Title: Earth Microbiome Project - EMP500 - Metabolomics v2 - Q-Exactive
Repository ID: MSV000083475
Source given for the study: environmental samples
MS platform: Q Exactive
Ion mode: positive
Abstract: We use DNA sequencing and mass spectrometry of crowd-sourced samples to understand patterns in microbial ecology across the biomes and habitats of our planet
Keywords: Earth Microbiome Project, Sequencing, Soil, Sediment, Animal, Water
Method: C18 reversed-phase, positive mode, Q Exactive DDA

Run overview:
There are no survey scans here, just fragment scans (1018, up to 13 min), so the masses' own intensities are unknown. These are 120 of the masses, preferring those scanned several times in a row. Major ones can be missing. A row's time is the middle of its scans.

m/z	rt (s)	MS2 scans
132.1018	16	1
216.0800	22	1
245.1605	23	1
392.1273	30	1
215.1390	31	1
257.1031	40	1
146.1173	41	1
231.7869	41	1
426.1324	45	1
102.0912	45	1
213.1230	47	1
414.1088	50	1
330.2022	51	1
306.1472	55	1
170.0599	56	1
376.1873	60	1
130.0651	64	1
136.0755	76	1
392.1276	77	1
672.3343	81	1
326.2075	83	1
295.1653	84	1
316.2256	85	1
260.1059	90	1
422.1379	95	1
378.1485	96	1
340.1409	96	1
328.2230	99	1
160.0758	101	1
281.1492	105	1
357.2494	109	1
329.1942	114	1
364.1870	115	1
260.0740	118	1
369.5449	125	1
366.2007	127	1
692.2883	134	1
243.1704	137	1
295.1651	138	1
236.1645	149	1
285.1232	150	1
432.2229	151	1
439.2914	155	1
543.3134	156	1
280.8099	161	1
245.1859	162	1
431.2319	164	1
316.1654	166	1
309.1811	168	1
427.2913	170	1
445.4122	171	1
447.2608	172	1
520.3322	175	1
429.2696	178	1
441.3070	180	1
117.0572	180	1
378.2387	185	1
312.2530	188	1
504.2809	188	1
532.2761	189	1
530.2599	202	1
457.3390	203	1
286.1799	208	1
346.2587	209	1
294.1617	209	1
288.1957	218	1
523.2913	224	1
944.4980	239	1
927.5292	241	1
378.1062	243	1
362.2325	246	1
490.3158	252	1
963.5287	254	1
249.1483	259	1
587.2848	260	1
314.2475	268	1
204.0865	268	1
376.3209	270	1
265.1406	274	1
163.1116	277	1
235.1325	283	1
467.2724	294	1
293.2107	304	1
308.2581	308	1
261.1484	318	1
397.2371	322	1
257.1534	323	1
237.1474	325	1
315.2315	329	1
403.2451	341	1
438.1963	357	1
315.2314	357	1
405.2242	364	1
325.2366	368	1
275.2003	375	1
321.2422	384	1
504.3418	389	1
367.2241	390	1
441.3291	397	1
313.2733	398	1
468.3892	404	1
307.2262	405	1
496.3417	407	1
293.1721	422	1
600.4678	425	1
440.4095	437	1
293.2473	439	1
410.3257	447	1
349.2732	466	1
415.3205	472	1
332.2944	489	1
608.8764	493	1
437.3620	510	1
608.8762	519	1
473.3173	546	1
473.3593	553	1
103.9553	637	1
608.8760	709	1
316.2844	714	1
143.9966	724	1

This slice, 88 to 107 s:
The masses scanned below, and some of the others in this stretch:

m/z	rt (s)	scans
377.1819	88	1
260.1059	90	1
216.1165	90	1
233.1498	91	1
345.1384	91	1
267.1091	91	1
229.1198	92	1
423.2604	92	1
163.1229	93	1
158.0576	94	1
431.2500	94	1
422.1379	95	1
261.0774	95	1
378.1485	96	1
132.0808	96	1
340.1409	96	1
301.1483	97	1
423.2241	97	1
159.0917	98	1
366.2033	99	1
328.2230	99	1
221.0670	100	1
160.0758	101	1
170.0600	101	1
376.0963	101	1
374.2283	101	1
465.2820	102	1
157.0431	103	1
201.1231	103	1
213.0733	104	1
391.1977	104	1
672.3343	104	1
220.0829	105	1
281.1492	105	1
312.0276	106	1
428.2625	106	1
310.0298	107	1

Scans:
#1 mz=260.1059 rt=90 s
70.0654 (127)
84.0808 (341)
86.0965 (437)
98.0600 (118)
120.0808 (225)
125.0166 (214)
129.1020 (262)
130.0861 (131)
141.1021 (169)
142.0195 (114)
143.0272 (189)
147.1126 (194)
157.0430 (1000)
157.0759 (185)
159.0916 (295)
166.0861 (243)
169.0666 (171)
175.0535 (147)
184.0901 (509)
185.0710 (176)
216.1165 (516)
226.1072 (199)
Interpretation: Tentative formulas, best first: C10H18N3O3S+ 0.75. Top candidate: [M+H]+ of C10H17N3O3S. Assuming C10H18N3O3S+: assigned product ions: 216.1165 C9H18N3OS+, 184.0901 C8H14N3S+, 175.0535 C6H11N2O2S+, 166.0861 C9H12NO2+, 159.0916 C10H11N2+, 157.0759 C10H9N2+, 157.0430 C6H9N2OS+, 147.1126 C6H15N2O2+, 143.0272 C5H7N2OS+, 141.1021 C7H13N2O+, 130.0861 C6H12NO2+, 129.1020 C6H13N2O+, 125.0166 C5H5N2S+, 120.0808 C8H10N+, 98.0600 C5H8NO+, 86.0965 C5H12N+, 84.0808 C5H10N+, 70.0654 C4H8N+. Mass differences fit CO2 to 216.1165.

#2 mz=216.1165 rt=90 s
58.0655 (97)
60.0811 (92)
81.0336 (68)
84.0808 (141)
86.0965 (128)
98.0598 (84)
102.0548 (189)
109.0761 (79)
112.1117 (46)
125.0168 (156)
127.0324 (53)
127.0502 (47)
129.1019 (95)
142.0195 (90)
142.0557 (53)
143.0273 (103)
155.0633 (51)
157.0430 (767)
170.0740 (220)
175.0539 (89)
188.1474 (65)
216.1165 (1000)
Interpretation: Tentative formulas, best first: C9H18N3OS+ 0.24. Mass differences fit C2H6O to 170.0740, C3H9N to 157.0430. By mass alone: 129.1019 C6H13N2O+, 112.1117 C7H14N+, 109.0761 C6H9N2+, 98.0598 C5H8NO+, 86.0965 C5H12N+, 84.0808 C5H10N+, 81.0336 C5H5O+, 60.0811 C3H10N+, 58.0655 C3H8N+.

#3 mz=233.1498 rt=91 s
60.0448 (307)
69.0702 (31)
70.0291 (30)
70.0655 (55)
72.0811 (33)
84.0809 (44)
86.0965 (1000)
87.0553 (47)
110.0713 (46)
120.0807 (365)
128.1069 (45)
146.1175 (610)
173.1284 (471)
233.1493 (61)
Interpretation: C10H21N2O4+; most likely C10H20N2O4 as [M+H]+. No structure assigned. (p = 0.99). Class: Carboxylic acids and derivatives.
Possible structures for C10H20N2O4 [M+H]+ (probability): CCC(C)C(NC(=O)C(N)CO)C(=O)OC (in silico): 0.12; none of these: 0.88
Peak formulas, by exact mass: 60.0448 = C2H6NO+; 70.0655 = C4H8N+; 84.0809 = C5H10N+; 86.0965 = C5H12N+; 87.0553 = C3H7N2O+; 120.0807 = C8H10N+; 128.1069 = C7H14NO+; 146.1175 = C7H16NO2+ (loss of C3H5NO2); 173.1284 = C8H17N2O2+ (loss of C2H4O2); 233.1493 = C10H21N2O4+ (precursor)

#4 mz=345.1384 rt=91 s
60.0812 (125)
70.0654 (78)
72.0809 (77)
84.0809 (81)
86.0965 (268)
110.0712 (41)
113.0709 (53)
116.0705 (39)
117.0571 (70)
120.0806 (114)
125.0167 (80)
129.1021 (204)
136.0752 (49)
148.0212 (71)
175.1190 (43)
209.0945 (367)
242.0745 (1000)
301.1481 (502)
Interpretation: Best ion formula, uncertain: C17H21N4O2S+. (p = 0.69).
Possible structures for C17H21N4O2S [M]+ (probability): C[N+](C)(C)C(Cc1cnc(Sc2c[nH]c3ccccc23)[nH]1)C(=O)O (in silico): 0.15; none of these: 0.85
Peak formulas, by exact mass: 60.0812 = C3H10N+; 70.0654 = C4H8N+; 72.0809 = C4H10N+; 84.0809 = C5H10N+; 86.0965 = C5H12N+; 110.0712 = C5H8N3+; 113.0709 = C5H9N2O+; 120.0806 = C8H10N+; 125.0167 = C5H5N2S+; 129.1021 = C6H13N2O+; 136.0752 = C8H10NO+; 148.0212 = C8H6NS+; 175.1190 = C6H15N4O2+; 209.0945 = C13H11N3+•; 242.0745 = C13H12N3S+; 301.1481 = C16H21N4S+ (loss of CO2)

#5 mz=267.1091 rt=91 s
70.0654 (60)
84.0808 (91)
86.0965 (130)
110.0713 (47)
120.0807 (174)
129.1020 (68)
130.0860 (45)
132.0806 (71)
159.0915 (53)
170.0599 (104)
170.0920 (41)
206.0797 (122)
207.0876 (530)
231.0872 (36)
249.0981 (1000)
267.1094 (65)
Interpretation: Best ion formula, uncertain: C11H15N4O4+. (p = 0.60).
Peak formulas, by exact mass: 70.0654 = C4H8N+; 84.0808 = C5H10N+; 86.0965 = C5H12N+; 110.0713 = C5H8N3+; 120.0807 = C8H10N+; 130.0860 = C6H12NO2+; 132.0806 = C9H10N+; 159.0915 = C10H11N2+; 170.0920 = C7H12N3O2+ (loss of C4H3NO2); 206.0797 = C9H10N4O2+•; 207.0876 = C9H11N4O2+ (loss of C2H4O2); 249.0981 = C11H13N4O3+ (loss of H2O); 267.1094 = C11H15N4O4+ (precursor)

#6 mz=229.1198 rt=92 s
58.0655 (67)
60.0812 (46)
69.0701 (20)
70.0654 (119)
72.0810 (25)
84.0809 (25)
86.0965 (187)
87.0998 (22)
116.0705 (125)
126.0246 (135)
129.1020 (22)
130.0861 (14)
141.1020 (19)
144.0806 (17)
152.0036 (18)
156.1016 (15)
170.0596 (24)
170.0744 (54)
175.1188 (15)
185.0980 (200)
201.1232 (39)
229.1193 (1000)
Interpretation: By mass alone: 156.1016 C8H14NO2+, 141.1020 C7H13N2O+, 130.0861 C6H12NO2+, 129.1020 C6H13N2O+, 116.0705 C5H10NO2+, 86.0965 C5H12N+, 84.0809 C5H10N+, 72.0810 C4H10N+, 70.0654 C4H8N+, 69.0701 C5H9+, 60.0812 C3H10N+, 58.0655 C3H8N+.

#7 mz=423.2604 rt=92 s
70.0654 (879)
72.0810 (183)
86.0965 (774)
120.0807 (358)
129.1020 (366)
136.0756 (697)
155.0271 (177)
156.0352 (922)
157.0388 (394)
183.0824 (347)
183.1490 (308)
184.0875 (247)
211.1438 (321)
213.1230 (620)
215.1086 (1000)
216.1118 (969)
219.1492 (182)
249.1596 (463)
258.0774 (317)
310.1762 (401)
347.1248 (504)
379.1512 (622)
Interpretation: C21H35N4O5+; most likely C21H34N4O5 as [M+H]+. No structure assigned. This scan alone may not settle the call. (p = 0.85).
Possible structures for C21H34N4O5 [M+H]+ (probability): CC(C)CC(N)C(=O)N1CCCC1C(=O)N1CCCC1C(=O)N1CCCC1C(=O)O (in silico): 0.10; CCC(C)C(N)C(=O)N1CCCC1C(=O)N1CCCC1C(=O)N1CCCC1C(=O)O (in silico): 0.07; none of these: 0.83
Peak formulas, by exact mass: 70.0654 = C4H8N+; 72.0810 = C4H10N+; 86.0965 = C5H12N+; 120.0807 = C8H10N+; 129.1020 = C6H13N2O+; 136.0756 = C8H10NO+; 183.1490 = C10H19N2O+; 184.0875 = C11H10N3+; 211.1438 = C11H19N2O2+; 213.1230 = C10H17N2O3+; 219.1492 = C13H19N2O+; 249.1596 = C14H21N2O2+; 310.1762 = C15H24N3O4+

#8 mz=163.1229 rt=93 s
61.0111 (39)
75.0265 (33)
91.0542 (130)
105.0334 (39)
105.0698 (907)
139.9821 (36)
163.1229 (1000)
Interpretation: C10H15N2+; most likely C10H14N2 as [M+H]+. No structure assigned. (p = 0.80). Class: Benzene and substituted derivatives.
Possible structures for C10H14N2 [M+H]+ (probability): N'-(2-phenylethyl)ethanimidamide, CC(N)=NCCc1ccccc1: 0.27; none of these: 0.73
Peak formulas, by exact mass: 91.0542 = C7H7+ (loss of C3H8N2); 105.0698 = C8H9+ (loss of C2H6N2); 163.1229 = C10H15N2+ (precursor)

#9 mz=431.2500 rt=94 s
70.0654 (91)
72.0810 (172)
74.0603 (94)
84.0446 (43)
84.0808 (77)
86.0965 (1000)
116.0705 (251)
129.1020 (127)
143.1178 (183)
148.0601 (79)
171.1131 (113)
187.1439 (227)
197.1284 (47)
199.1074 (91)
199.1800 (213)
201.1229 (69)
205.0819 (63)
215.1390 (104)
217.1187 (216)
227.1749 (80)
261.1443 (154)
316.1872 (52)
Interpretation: Best ion formula, uncertain: C19H35N4O7+. (p = 0.79).
Peak formulas, by exact mass: 70.0654 = C4H8N+; 72.0810 = C4H10N+; 74.0603 = C3H8NO+; 84.0446 = C4H6NO+; 84.0808 = C5H10N+; 86.0965 = C5H12N+; 116.0705 = C5H10NO2+; 129.1020 = C6H13N2O+; 143.1178 = C7H15N2O+; 148.0601 = C5H10NO4+; 171.1131 = C8H15N2O2+; 187.1439 = C9H19N2O2+; 197.1284 = C10H17N2O2+; 199.1074 = C9H15N2O3+; 199.1800 = C11H23N2O+; 201.1229 = C9H17N2O3+; 205.0819 = C7H13N2O5+; 215.1390 = C10H19N2O3+; 217.1187 = C9H17N2O4+; 227.1749 = C12H23N2O2+; 261.1443 = C11H21N2O5+; 316.1872 = C14H26N3O5+

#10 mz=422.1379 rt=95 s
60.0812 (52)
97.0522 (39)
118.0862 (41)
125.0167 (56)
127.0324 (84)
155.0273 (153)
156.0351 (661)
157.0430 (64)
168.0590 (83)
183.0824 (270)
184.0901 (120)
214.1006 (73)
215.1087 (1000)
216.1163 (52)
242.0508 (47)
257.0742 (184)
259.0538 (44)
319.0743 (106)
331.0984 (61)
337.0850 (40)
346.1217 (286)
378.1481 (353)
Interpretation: Tentative formulas, best first: C19H24N3O6S+ 0.76. Top candidate: [M+H]+ of C19H23N3O6S. Assuming C19H24N3O6S+: fragments: 378.1481 C18H24N3O4S+, 346.1217 C17H20N3O3S+, 319.0743 C15H15N2O4S+, 259.0538 C13H11N2O2S+, 257.0742 C14H13N2OS+, 216.1163 C9H18N3OS+, 214.1006 C9H16N3OS+, 184.0901 C8H14N3S+, 168.0590 C7H10N3S+, 157.0430 C6H9N2OS+, 155.0273 C6H7N2OS+, 127.0324 C5H7N2S+, 125.0167 C5H5N2S+, 118.0862 C5H12NO2+, 60.0812 C3H10N+. Mass differences fit CO2 to 378.1481.

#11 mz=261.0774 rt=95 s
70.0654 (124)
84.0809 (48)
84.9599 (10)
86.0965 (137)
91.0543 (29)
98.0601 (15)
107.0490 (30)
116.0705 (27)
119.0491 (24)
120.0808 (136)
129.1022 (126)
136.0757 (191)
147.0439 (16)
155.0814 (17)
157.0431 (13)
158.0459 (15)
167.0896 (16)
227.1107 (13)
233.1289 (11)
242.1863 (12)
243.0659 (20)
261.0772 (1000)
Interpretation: Mass differences fit H2O to 243.0659. By mass alone: 120.0808 C8H10N+, 107.0490 C7H7O+, 91.0543 C7H7+, 70.0654 C4H8N+.

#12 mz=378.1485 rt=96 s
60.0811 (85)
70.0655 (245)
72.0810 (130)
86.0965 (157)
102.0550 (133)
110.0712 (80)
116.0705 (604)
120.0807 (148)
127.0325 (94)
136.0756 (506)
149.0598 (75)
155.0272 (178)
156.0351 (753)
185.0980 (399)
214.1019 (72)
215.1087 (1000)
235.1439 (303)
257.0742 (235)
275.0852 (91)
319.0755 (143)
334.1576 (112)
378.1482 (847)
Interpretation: Tentative formulas, best first: C18H24N3O4S+ 0.28. Mass differences fit CO2 to 334.1576, C3H9N to 319.0755. By mass alone: 136.0756 C8H10NO+, 120.0807 C8H10N+, 116.0705 C5H10NO2+, 110.0712 C5H8N3+, 102.0550 C4H8NO2+, 86.0965 C5H12N+, 72.0810 C4H10N+, 70.0655 C4H8N+, 60.0811 C3H10N+.

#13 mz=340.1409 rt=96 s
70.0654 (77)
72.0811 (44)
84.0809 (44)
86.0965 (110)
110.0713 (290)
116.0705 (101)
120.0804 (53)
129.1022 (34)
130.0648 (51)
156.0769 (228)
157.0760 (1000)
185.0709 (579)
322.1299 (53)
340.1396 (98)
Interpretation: Tentative formulas, best first: C17H18N5O3+ 0.70. Top candidate: [M+H]+ of C17H17N5O3. Assuming C17H18N5O3+: assigned ions: 322.1299 C17H16N5O2+, 185.0709 C11H9N2O+, 157.0760 C10H9N2+, 156.0769 C6H10N3O2+, 130.0648 C9H8N+, 120.0804 C8H10N+, 116.0705 C5H10NO2+, 110.0713 C5H8N3+, 86.0965 C5H12N+, 84.0809 C5H10N+, 72.0811 C4H10N+, 70.0654 C4H8N+.

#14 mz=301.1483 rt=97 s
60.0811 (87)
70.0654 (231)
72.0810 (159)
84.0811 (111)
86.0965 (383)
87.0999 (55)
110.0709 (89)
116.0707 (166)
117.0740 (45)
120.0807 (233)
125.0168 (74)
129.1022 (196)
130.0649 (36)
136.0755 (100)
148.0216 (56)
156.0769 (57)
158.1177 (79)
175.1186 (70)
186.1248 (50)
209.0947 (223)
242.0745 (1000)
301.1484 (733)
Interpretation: Tentative formulas, best first: C16H21N4S+ 0.15. Mass differences fit C3H9N to 242.0745. By mass alone: 129.1022 C6H13N2O+, 120.0807 C8H10N+, 116.0707 C5H10NO2+, 110.0709 C5H8N3+, 86.0965 C5H12N+, 84.0811 C5H10N+, 72.0810 C4H10N+, 70.0654 C4H8N+, 60.0811 C3H10N+.

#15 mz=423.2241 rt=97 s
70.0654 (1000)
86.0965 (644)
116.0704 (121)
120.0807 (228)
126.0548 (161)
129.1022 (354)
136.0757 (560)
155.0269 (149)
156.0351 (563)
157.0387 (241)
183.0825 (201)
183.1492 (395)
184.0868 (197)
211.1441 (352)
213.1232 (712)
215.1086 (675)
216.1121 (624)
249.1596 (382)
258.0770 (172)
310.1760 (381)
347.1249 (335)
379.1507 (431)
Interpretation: C20H31N4O6+; most likely C20H30N4O6 as [M+H]+. No structure assigned. (p = 0.90).
Possible structures for C20H30N4O6 [M+H]+ (probability): CC(=O)NC(C)C(=O)N1CCCC1C(=O)N1CCCC1C(=O)N1CCCC1C(=O)O (in silico): 0.12; none of these: 0.88
Peak formulas, by exact mass: 70.0654 = C4H8N+; 86.0965 = C5H12N+; 116.0704 = C5H10NO2+; 120.0807 = C8H10N+; 126.0548 = C6H8NO2+; 129.1022 = C6H13N2O+; 136.0757 = C8H10NO+; 183.1492 = C10H19N2O+; 184.0868 = C11H10N3+; 211.1441 = C11H19N2O2+; 213.1232 = C10H17N2O3+; 216.1121 = C12H14N3O+; 249.1596 = C14H21N2O2+; 310.1760 = C15H24N3O4+

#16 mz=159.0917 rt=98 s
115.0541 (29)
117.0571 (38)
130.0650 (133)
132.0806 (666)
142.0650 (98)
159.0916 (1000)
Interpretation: C10H11N2+; most likely C10H10N2 as [M+H]+. No structure assigned. (p = 0.81).
Possible structures for C10H10N2 [M+H]+ (probability): 1,2,3,4-tetrahydropyrrolo[2,3-b]indole, c1ccc2c3c([nH]c2c1)NCC3: 0.15; none of these: 0.85
Peak formulas, by exact mass: 115.0541 = C9H7+ (loss of CH4N2); 130.0650 = C9H8N+ (loss of CH3N); 132.0806 = C9H10N+ (loss of HCN); 142.0650 = C10H8N+ (loss of NH3); 159.0916 = C10H11N2+ (precursor)

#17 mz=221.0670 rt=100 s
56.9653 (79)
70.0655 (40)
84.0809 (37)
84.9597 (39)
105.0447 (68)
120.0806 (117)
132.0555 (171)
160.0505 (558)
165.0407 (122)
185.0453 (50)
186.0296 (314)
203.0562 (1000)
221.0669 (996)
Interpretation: [M+H]+, C9H8N4O3, CCC(=O)c1cnc2[nH]c(=O)[nH]c(=O)c2n1, 6-propionylpteridine-2,4(1H,3H)-dione [level 2].
Peak formulas, by exact mass: 105.0447 = C6H5N2+; 132.0555 = C7H6N3+ (loss of C2H3NO3); 160.0505 = C8H6N3O+ (loss of CH3NO2); 165.0407 = C6H5N4O2+ (*c1cnc2[nH]c(=O)[nH]c(=O)c2n1); 185.0453 = C9H5N4O+ (loss of 2 H2O); 203.0562 = C9H7N4O2+ (loss of H2O); 221.0669 = C9H9N4O3+ (precursor)

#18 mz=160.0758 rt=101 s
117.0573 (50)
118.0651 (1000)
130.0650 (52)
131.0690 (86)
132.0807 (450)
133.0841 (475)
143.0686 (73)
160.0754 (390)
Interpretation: C10H10NO+; most likely C10H9NO as [M+H]+. No structure assigned. (p = 0.95).
Possible structures for C10H9NO [M+H]+ (probability): Indole-3-acetaldehyde, O=CCc1c[nH]c2ccccc12: 0.29; none of these: 0.71
Peak formulas, by exact mass: 118.0651 = C8H8N+ (loss of C2H2O); 130.0650 = C9H8N+ (loss of CH2O); 132.0807 = C9H10N+ (loss of CO); 160.0754 = C10H10NO+ (precursor)

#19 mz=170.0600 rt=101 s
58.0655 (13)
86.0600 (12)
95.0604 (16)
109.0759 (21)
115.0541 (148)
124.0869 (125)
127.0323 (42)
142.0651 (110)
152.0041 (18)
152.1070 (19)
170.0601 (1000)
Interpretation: Ion formula C11H8NO+; adduct and structure open. (p = 1.00).
Peak formulas, by exact mass: 115.0541 = C9H7+ (loss of C2HNO); 142.0651 = C10H8N+ (loss of CO); 170.0601 = C11H8NO+ (precursor)

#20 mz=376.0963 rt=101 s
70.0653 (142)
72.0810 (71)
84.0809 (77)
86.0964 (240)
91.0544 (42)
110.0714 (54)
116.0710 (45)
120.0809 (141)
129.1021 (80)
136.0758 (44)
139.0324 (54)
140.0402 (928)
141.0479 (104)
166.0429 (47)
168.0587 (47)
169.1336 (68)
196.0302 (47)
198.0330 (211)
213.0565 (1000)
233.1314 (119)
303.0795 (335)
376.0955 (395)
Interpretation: Tentative formulas, best first: C17H18N3O5S+ 0.52. Top candidate: [M+H]+ of C17H17N3O5S. Assuming C17H18N3O5S+: peaks explained: 303.0795 C15H15N2O3S+, 168.0587 C7H10N3S+, 166.0429 C7H8N3S+, 141.0479 C6H9N2S+, 139.0324 C6H7N2S+, 136.0758 C8H10NO+, 120.0809 C8H10N+, 116.0710 C5H10NO2+, 110.0714 C5H8N3+, 91.0544 C7H7+, 86.0964 C5H12N+, 84.0809 C5H10N+, 72.0810 C4H10N+, 70.0653 C4H8N+.

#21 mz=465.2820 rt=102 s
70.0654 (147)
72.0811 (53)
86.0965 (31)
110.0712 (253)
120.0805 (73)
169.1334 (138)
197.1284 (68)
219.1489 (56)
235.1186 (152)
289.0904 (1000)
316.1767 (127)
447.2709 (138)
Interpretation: Ion formula C22H37N6O5+; adduct and structure open. This scan alone may not settle the call.

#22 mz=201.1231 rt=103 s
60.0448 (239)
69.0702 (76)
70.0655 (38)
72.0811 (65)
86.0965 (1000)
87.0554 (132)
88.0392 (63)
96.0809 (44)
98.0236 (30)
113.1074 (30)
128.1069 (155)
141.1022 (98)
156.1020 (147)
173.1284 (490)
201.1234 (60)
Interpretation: Ion formula C9H17N2O3+; adduct and structure open. (p = 1.00).
Peak formulas, by exact mass: 60.0448 = C2H6NO+; 69.0702 = C5H9+; 72.0811 = C4H10N+; 86.0965 = C5H12N+; 87.0554 = C3H7N2O+; 88.0392 = C3H6NO2+; 96.0809 = C6H10N+; 128.1069 = C7H14NO+ (loss of C2H3NO2); 141.1022 = C7H13N2O+ (loss of C2H4O2); 156.1020 = C8H14NO2+ (loss of CH3NO); 173.1284 = C8H17N2O2+ (loss of CO); 201.1234 = C9H17N2O3+ (precursor)

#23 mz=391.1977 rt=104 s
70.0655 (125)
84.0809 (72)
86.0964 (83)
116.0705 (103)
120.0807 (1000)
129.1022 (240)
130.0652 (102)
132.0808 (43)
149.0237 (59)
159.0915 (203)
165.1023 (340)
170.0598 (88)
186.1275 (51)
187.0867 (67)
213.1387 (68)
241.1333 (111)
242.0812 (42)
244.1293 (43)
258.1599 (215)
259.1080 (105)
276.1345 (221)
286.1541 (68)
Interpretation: Tentatively Phe-Gln-Pro, NC(=O)CCC(NC(=O)C(N)Cc1ccccc1)C(=O)N1CCCC1C(=O)O or a related isomer (C19H26N4O5, [M+H]+). (p = 0.63).
Peak formulas, by exact mass: 70.0655 = C4H8N+; 84.0809 = C5H10N+; 86.0964 = C5H12N+; 116.0705 = C5H10NO2+; 120.0807 = C8H10N+; 129.1022 = C6H13N2O+; 130.0652 = C9H8N+; 132.0808 = C9H10N+; 149.0237 = C8H5O3+; 159.0915 = C10H11N2+; 165.1023 = C9H13N2O+; 170.0598 = C11H8NO+; 186.1275 = C13H16N+; 187.0867 = C11H11N2O+; 213.1387 = C14H17N2+; 241.1333 = C15H17N2O+; 242.0812 = C14H12NO3+; 244.1293 = C10H18N3O4+; 258.1599 = C15H20N3O+; 259.1080 = C14H15N2O3+; 276.1345 = C14H18N3O3+; 286.1541 = C16H20N3O2+

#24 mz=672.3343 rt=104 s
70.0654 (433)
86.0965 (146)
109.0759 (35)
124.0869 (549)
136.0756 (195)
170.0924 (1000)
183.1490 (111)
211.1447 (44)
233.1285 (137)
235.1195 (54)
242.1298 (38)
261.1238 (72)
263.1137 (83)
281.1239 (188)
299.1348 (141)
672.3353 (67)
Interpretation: Ion formula C32H46N7O9+; adduct and structure open. (p = 0.98).
Peak formulas, by exact mass: 70.0654 = C4H8N+; 86.0965 = C5H12N+; 124.0869 = C6H10N3+; 136.0756 = C8H10NO+; 170.0924 = C7H12N3O2+; 183.1490 = C10H19N2O+; 211.1447 = C11H19N2O2+; 233.1285 = C13H17N2O2+; 235.1195 = C11H15N4O2+; 261.1238 = C14H17N2O3+; 263.1137 = C12H15N4O3+; 281.1239 = C12H17N4O4+; 299.1348 = C12H19N4O5+; 672.3353 = C32H46N7O9+ (precursor)

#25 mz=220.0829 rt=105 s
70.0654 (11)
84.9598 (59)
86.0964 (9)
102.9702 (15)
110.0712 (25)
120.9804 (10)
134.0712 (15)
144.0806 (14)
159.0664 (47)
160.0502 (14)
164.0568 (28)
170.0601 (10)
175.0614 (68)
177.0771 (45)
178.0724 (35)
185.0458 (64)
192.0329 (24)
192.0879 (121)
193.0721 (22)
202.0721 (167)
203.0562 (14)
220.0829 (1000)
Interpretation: C9H9N5O2, [M+H]+: CCC(=O)c1cnc2[nH]c(N)nc(=O)c2n1 or an isomer (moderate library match).
Peak formulas, by exact mass: 134.0712 = C7H8N3+ (loss of C2H2N2O2); 159.0664 = C8H7N4+ (loss of CH3NO2); 160.0502 = C8H6N3O+ (loss of CH4N2O); 164.0568 = C6H6N5O+ (loss of C3H4O); 175.0614 = C8H7N4O+ (loss of CH3NO); 177.0771 = C8H9N4O+ (loss of HNCO); 178.0724 = C7H8N5O+ (loss of C2H2O); 185.0458 = C9H5N4O+ (loss of H2O + NH3); 192.0879 = C8H10N5O+ (loss of CO); 193.0721 = C8H9N4O2+ (loss of HCN); 202.0721 = C9H8N5O+ (loss of H2O); 203.0562 = C9H7N4O2+ (loss of NH3); 220.0829 = C9H10N5O2+ (precursor)

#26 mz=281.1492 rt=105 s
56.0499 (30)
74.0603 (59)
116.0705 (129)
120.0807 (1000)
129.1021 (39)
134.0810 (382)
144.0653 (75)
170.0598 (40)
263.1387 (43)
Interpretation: C14H21N2O4+; most likely C14H20N2O4 as [M+H]+. No structure assigned. (p = 0.99).
Possible structures for C14H20N2O4 [M+H]+ (probability): COC(=O)C(NC(=O)C(N)Cc1ccccc1)C(C)O (in silico): 0.21; none of these: 0.79
Peak formulas, by exact mass: 74.0603 = C3H8NO+; 116.0705 = C5H10NO2+; 120.0807 = C8H10N+; 134.0810 = C5H12NO3+; 144.0653 = C6H10NO3+; 170.0598 = C11H8NO+; 263.1387 = C14H19N2O3+ (loss of H2O)

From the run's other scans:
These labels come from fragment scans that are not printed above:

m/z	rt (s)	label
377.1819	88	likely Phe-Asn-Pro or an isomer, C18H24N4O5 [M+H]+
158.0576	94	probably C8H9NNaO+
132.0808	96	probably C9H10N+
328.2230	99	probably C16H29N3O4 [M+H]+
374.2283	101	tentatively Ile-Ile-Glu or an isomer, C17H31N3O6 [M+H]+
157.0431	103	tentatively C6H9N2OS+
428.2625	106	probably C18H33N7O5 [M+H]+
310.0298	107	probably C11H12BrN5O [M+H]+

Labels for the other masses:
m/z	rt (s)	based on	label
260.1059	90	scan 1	not assigned
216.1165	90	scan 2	not assigned
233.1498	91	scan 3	probably C10H20N2O4 [M+H]+
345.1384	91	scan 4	tentatively C17H21N4O2S+
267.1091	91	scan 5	tentatively C11H15N4O4+
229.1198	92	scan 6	not assigned
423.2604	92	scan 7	probably C21H34N4O5 [M+H]+
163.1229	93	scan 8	probably C10H14N2 [M+H]+
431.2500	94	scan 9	tentatively C19H35N4O7+
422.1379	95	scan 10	not assigned
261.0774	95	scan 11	not assigned
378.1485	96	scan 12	not assigned
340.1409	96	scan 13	not assigned
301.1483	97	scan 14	not assigned
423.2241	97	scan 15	probably C20H30N4O6 [M+H]+
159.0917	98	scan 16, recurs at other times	probably C10H10N2 [M+H]+ (perhaps background, or a peak's tail)
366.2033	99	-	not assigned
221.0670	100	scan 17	putatively 6-propionylpteridine-2,4(1H,3H)-dione, C9H8N4O3 [M+H]+
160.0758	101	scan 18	probably C10H9NO [M+H]+
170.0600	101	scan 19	C11H8NO+
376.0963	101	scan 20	not assigned
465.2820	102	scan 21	probably C22H37N6O5+
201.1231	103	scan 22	C9H17N2O3+
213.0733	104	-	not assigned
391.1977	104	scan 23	tentatively Phe-Gln-Pro or an isomer, C19H26N4O5 [M+H]+
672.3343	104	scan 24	C32H46N7O9+
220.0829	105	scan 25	tentatively CCC(=O)c1cnc2[nH]c(N)nc(=O)c2n1 or an isomer, C9H9N5O2 [M+H]+
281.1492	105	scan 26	probably C14H20N2O4 [M+H]+
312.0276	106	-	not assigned